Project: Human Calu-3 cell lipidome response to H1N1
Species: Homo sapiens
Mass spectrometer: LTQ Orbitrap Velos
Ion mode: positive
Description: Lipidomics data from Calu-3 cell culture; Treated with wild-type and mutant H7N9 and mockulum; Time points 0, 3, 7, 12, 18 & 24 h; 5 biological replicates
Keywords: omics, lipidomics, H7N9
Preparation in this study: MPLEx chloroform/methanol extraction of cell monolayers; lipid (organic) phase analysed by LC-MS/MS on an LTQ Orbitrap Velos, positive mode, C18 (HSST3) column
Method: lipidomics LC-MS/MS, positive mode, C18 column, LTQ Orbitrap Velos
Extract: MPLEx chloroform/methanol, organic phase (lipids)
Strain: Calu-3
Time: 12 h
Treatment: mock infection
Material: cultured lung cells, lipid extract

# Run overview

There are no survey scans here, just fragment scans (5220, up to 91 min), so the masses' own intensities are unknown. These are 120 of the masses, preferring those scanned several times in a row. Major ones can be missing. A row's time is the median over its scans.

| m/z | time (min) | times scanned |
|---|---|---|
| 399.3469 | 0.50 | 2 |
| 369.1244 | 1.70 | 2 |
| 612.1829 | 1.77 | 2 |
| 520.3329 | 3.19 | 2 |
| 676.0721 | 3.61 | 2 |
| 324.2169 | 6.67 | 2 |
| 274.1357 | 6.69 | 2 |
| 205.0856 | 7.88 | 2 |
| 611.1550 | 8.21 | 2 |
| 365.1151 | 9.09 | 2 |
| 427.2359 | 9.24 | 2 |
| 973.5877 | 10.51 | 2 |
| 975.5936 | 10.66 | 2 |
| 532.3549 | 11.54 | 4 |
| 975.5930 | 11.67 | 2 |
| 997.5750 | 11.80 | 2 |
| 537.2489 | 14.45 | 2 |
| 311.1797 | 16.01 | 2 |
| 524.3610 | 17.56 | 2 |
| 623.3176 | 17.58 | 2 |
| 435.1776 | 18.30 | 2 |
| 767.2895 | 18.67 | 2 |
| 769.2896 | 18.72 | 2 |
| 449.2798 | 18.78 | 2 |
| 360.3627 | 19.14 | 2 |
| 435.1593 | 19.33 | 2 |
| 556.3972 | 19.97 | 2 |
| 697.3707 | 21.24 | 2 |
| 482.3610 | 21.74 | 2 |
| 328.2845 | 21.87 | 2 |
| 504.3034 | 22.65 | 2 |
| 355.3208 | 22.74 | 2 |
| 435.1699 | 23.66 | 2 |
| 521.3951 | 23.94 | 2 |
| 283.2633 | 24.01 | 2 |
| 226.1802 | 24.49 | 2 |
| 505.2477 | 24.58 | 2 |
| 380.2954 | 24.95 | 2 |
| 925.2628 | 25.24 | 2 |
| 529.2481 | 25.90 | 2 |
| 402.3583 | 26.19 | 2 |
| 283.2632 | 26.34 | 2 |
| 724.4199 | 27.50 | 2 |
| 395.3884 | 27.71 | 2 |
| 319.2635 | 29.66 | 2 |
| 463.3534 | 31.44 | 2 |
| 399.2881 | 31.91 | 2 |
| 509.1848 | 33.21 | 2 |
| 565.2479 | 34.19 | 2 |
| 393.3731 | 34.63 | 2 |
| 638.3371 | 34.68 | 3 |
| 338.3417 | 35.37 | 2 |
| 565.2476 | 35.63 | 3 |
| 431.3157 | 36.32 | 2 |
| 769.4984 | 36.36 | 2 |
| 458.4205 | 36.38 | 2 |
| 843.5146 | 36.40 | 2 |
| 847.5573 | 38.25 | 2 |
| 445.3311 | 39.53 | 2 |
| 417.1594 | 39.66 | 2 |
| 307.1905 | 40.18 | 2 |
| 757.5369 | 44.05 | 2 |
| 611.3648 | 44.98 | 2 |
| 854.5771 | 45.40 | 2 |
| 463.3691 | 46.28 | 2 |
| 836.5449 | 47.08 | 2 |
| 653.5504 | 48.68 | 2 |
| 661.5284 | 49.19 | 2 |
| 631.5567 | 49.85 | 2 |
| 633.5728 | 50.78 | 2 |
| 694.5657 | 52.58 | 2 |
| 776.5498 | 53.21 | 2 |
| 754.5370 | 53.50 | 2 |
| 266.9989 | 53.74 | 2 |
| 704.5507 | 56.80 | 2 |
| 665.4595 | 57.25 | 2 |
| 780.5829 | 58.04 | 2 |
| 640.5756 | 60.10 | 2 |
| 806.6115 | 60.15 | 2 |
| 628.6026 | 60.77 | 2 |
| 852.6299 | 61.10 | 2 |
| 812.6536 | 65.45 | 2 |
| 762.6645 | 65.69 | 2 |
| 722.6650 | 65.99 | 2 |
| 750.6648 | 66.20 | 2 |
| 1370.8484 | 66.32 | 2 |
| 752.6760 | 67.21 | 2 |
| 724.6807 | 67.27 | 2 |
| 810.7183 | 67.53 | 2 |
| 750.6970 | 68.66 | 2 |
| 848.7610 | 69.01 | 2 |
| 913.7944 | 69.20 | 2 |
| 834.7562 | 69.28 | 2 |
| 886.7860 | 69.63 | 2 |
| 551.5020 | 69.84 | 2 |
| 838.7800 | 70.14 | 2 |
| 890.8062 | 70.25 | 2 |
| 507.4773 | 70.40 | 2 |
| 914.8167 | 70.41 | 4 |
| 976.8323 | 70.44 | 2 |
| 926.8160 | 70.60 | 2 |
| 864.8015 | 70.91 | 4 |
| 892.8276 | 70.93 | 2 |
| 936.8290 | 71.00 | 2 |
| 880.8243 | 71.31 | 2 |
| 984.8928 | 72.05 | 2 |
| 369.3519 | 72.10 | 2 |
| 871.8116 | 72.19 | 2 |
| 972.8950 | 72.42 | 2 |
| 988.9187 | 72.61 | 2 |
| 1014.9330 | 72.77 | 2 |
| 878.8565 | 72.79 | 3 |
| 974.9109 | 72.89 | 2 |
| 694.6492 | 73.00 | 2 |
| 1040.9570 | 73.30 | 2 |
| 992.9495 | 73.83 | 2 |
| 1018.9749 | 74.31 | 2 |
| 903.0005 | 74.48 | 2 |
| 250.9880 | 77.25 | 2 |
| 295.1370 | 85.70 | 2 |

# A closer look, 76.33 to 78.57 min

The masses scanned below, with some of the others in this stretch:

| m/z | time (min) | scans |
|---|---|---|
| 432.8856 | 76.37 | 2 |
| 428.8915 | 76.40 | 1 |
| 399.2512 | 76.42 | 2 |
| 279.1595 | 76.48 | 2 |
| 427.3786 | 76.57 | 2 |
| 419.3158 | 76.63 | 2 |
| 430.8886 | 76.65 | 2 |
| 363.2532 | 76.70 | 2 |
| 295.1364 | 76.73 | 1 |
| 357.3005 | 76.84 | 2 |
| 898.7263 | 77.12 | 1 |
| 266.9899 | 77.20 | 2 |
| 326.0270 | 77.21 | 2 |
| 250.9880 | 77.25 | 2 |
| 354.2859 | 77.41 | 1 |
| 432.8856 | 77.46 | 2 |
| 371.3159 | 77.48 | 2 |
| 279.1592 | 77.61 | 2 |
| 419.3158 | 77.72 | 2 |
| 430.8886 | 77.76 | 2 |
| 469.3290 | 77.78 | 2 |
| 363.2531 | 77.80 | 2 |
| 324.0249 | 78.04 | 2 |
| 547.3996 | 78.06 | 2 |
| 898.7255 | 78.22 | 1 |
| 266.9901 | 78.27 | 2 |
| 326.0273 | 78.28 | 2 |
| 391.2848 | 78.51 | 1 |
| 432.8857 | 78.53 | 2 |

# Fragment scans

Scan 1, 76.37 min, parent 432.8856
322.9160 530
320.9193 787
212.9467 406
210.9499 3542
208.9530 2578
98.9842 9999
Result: Reads as inorganic or metal-containing ion. Confidence 0.80.

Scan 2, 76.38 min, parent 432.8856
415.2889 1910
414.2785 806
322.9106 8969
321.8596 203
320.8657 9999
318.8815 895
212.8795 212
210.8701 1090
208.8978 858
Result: Reads as inorganic or metal-containing ion. This scan alone may not settle the call. Confidence 0.78.

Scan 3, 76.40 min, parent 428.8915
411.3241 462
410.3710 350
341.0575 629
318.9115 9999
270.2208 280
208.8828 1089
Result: Reads as inorganic or metal-containing ion. Confidence 0.80.

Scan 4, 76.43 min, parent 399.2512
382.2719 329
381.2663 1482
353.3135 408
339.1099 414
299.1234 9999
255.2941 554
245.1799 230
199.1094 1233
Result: The ion is C18H40O7P+. This scan alone may not settle the call.

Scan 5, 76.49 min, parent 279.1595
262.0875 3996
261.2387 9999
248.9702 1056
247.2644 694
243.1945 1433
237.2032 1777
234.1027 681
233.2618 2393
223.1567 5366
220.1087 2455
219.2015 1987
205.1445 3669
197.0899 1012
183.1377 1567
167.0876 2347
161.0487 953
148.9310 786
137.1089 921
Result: The ion is C16H23O4+. This scan alone may not settle the call. Some main peaks are unassigned, so the spectrum may be mixed.

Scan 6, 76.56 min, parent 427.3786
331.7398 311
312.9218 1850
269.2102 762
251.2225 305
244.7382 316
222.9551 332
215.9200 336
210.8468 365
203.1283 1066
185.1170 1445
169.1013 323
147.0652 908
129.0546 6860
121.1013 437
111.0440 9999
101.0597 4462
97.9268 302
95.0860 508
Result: Likely formula C26H50O4 ([M+H]+, ion C26H51O4+). Confidence 0.96. Class: Fatty Acyls.
Ranked candidates for C26H50O4 [M+H]+: 0.21 bis(8-methylnonyl) hexanedioate, CC(C)CCCCCCCOC(=O)CCCCC(=O)OCCCCCCCC(C)C; 0.08 didecyl hexanedioate, CCCCCCCCCCOC(=O)CCCCC(=O)OCCCCCCCCCC; 0.03 bis(5-methyl-2-propan-2-ylhexyl) hexanedioate, CC(C)CCC(COC(=O)CCCCC(=O)OCC(CCC(C)C)C(C)C)C(C)C; 0.68 none of these

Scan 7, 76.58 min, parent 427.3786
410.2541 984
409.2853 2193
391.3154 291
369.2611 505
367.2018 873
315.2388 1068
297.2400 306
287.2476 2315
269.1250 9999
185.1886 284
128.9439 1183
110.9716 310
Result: The ion is C26H51O4+. This scan alone may not settle the call. Some main peaks are unassigned, so the spectrum may be mixed.

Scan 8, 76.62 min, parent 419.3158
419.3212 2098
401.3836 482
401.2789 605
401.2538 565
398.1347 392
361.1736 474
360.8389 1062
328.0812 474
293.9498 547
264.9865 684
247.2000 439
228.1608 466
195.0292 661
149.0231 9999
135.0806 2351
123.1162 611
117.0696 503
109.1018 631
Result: Likely formula C26H42O4 ([M+H]+, ion C26H43O4+). This scan alone may not settle the call. Confidence 0.81.

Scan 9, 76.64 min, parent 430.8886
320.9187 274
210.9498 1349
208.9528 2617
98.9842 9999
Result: Reads as inorganic or metal-containing ion. Confidence 0.80.

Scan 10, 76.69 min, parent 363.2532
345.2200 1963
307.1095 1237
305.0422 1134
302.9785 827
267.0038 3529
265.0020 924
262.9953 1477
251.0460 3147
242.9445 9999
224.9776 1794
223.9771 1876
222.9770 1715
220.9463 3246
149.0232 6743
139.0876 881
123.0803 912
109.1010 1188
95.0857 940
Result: Tentative composition C22H35O4+. Some main peaks are unassigned, so the spectrum may be mixed.

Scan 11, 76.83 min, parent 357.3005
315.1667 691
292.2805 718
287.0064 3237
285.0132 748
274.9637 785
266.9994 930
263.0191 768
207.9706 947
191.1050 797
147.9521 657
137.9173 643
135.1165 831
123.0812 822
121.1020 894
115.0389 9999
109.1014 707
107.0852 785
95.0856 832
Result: Tentative composition C21H41O4+. Confidence 0.77.

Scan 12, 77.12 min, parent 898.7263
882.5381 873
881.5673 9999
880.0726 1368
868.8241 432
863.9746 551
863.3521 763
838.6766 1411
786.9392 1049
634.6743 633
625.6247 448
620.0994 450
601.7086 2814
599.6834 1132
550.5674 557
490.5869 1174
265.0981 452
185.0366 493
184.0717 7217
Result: [M+H]+ of PC 44:2, C52H100NO8P (rule-based lipid annotation).

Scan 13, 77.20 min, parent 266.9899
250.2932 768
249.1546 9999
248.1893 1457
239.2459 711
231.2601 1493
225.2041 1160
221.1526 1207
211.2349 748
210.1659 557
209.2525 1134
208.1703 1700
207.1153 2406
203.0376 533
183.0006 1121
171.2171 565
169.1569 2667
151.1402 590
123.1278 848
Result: Reads as inorganic or metal-containing ion. This scan alone may not settle the call. Confidence 0.78.

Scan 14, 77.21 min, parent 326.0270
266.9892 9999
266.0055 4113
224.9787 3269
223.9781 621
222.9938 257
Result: Reads as inorganic or metal-containing ion. This scan alone may not settle the call. Confidence 0.78.

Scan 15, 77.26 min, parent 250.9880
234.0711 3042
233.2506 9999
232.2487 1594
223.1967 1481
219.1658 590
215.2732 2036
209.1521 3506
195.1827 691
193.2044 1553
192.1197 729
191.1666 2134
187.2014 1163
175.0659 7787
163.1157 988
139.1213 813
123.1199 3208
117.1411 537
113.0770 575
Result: Reads as inorganic or metal-containing ion. This scan alone may not settle the call. Confidence 0.78.

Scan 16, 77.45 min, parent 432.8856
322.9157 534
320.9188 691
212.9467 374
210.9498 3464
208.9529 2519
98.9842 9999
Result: Reads as inorganic or metal-containing ion. Confidence 0.80.

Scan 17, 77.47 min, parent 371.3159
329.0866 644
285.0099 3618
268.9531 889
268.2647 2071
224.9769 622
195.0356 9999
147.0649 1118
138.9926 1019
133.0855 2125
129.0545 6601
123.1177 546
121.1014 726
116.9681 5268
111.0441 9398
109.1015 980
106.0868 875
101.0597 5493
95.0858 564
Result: The ion is C22H43O4+. Confidence 0.98.

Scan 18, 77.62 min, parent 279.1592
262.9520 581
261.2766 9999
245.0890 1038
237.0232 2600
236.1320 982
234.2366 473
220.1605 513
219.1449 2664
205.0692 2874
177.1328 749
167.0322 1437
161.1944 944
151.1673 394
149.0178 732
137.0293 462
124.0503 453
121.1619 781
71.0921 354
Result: The ion is C16H23O4+. This scan alone may not settle the call.

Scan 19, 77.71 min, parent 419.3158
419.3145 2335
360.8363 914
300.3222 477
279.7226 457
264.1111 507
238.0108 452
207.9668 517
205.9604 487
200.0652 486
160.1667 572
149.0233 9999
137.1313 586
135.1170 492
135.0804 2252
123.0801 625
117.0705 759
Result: Likely formula C26H42O4 ([M+H]+, ion C26H43O4+). Confidence 0.86.

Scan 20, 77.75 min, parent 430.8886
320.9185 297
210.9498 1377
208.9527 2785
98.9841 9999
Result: Reads as inorganic or metal-containing ion. Confidence 0.80.

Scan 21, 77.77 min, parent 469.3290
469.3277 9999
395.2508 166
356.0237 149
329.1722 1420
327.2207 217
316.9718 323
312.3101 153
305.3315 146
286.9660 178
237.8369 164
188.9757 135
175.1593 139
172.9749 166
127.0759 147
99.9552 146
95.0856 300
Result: Likely formula C28H46O4 ([M+Na]+, ion C28H46NaO4+). Confidence 0.76. Class: Benzene and substituted derivatives.
Ranked candidates for C28H46O4 [M+Na]+: 0.06 bis(2-propylheptyl) benzene-1,2-dicarboxylate, CCCCCC(CCC)COC(=O)c1ccccc1C(=O)OCC(CCC)CCCCC; 0.06 bis(5-methyl-2-propan-2-ylhexyl) benzene-1,2-dicarboxylate, CC(C)CCC(COC(=O)c1ccccc1C(=O)OCC(CCC(C)C)C(C)C)C(C)C; 0.05 Didecyl phthalate, CCCCCCCCCCOC(=O)c1ccccc1C(=O)OCCCCCCCCCC; 0.83 none of these

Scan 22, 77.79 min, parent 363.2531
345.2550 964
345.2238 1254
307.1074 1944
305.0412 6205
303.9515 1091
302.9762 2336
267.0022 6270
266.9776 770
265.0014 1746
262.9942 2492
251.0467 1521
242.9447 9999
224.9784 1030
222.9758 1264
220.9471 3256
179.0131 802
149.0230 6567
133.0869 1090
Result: Tentative composition C22H35O4+. Some main peaks are unassigned, so the spectrum may be mixed.

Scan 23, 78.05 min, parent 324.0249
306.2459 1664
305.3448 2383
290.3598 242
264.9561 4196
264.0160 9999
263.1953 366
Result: Reads as inorganic or metal-containing ion. This scan alone may not settle the call. Confidence 0.78.

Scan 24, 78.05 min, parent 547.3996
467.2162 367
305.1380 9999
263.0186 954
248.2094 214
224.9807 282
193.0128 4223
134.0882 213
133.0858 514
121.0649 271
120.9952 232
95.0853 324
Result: Likely formula C33H54O6 ([M+H]+, ion C33H55O6+). Confidence 0.97.
Ranked candidates for C33H54O6 [M+H]+: 0.25 Tris(2-ethylhexyl)trimellitate, CCCCC(CC)COC(=O)c1ccc(C(=O)OCC(CC)CCCC)c(C(=O)OCC(CC)CCCC)c1; 0.19 trioctyl benzene-1,2,4-tricarboxylate, CCCCCCCCOC(=O)c1ccc(C(=O)OCCCCCCCC)c(C(=O)OCCCCCCCC)c1; 0.05 tris(6-methylheptyl) benzene-1,2,4-tricarboxylate, CC(C)CCCCCOC(=O)c1ccc(C(=O)OCCCCCC(C)C)c(C(=O)OCCCCCC(C)C)c1; 0.51 none of these

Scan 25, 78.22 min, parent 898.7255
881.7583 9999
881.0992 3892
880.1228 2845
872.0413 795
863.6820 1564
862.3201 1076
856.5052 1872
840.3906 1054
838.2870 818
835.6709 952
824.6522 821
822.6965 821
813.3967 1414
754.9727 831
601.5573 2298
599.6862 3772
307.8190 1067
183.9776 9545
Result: Tentative composition C52H101NO8P+.

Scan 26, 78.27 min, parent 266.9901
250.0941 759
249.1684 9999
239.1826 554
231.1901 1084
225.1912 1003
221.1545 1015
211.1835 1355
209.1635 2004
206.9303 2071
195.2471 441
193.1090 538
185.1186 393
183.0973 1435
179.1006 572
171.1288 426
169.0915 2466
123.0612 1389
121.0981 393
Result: Reads as inorganic or metal-containing ion. This scan alone may not settle the call. Confidence 0.78.

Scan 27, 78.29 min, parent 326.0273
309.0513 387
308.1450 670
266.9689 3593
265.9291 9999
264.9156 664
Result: Reads as inorganic or metal-containing ion. This scan alone may not settle the call. Confidence 0.78.

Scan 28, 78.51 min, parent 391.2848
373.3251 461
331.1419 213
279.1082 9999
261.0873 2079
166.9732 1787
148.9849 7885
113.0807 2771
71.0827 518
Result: Tentative composition C24H39O4+. This scan alone may not settle the call. Some main peaks are unassigned, so the spectrum may be mixed.

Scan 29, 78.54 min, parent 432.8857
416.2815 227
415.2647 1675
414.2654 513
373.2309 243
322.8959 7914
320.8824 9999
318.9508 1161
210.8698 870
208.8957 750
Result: Reads as inorganic or metal-containing ion. This scan alone may not settle the call. Confidence 0.78.

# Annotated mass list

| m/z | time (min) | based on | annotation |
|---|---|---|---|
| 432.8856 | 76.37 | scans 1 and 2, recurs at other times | probably an inorganic or metal-containing ion (perhaps background, or a peak's tail) |
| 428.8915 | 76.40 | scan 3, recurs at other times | probably an inorganic or metal-containing ion (perhaps background, or a peak's tail) |
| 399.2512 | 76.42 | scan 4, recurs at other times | probably C18H40O7P+ (perhaps background, or a peak's tail) |
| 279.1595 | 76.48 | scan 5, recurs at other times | probably C16H23O4+ (the spectrum may be mixed) (perhaps background, or a peak's tail) |
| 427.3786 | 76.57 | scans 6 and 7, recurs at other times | probably C26H50O4 [M+H]+ (perhaps background, or a peak's tail) |
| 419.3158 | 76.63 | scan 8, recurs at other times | probably C26H42O4 [M+H]+ (perhaps background, or a peak's tail) |
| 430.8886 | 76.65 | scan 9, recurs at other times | probably an inorganic or metal-containing ion (perhaps background, or a peak's tail) |
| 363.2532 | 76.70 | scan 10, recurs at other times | tentatively C22H35O4+ (the spectrum may be mixed) (perhaps background, or a peak's tail) |
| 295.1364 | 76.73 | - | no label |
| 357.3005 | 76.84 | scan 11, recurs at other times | tentatively C21H41O4+ (perhaps background, or a peak's tail) |
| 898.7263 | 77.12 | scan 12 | PC 44:2, C52H100NO8P [M+H]+ |
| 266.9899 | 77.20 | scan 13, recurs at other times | probably an inorganic or metal-containing ion (perhaps background, or a peak's tail) |
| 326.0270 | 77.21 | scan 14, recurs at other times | probably an inorganic or metal-containing ion (perhaps background, or a peak's tail) |
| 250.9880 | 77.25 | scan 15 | probably an inorganic or metal-containing ion |
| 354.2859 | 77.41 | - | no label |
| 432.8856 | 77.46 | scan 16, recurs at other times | probably an inorganic or metal-containing ion (perhaps background, or a peak's tail) |
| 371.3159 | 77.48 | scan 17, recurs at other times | C22H43O4+ (perhaps background, or a peak's tail) |
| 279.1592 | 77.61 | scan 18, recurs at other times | probably C16H23O4+ (perhaps background, or a peak's tail) |
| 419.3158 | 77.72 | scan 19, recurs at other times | probably C26H42O4 [M+H]+ (perhaps background, or a peak's tail) |
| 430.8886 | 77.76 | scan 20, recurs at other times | probably an inorganic or metal-containing ion (perhaps background, or a peak's tail) |
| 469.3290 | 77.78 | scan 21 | probably C28H46O4 [M+Na]+ |
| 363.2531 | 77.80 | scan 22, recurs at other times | tentatively C22H35O4+ (the spectrum may be mixed) (perhaps background, or a peak's tail) |
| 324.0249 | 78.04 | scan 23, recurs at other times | probably an inorganic or metal-containing ion (perhaps background, or a peak's tail) |
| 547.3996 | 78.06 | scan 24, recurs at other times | probably C33H54O6 [M+H]+ (perhaps background, or a peak's tail) |
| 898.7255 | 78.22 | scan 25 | tentatively C52H101NO8P+ |
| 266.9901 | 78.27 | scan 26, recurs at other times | probably an inorganic or metal-containing ion (perhaps background, or a peak's tail) |
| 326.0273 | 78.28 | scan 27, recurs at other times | probably an inorganic or metal-containing ion (perhaps background, or a peak's tail) |
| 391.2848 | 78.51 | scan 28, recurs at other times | tentatively C24H39O4+ (the spectrum may be mixed) (perhaps background, or a peak's tail) |
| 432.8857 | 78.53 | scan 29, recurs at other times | probably an inorganic or metal-containing ion (perhaps background, or a peak's tail) |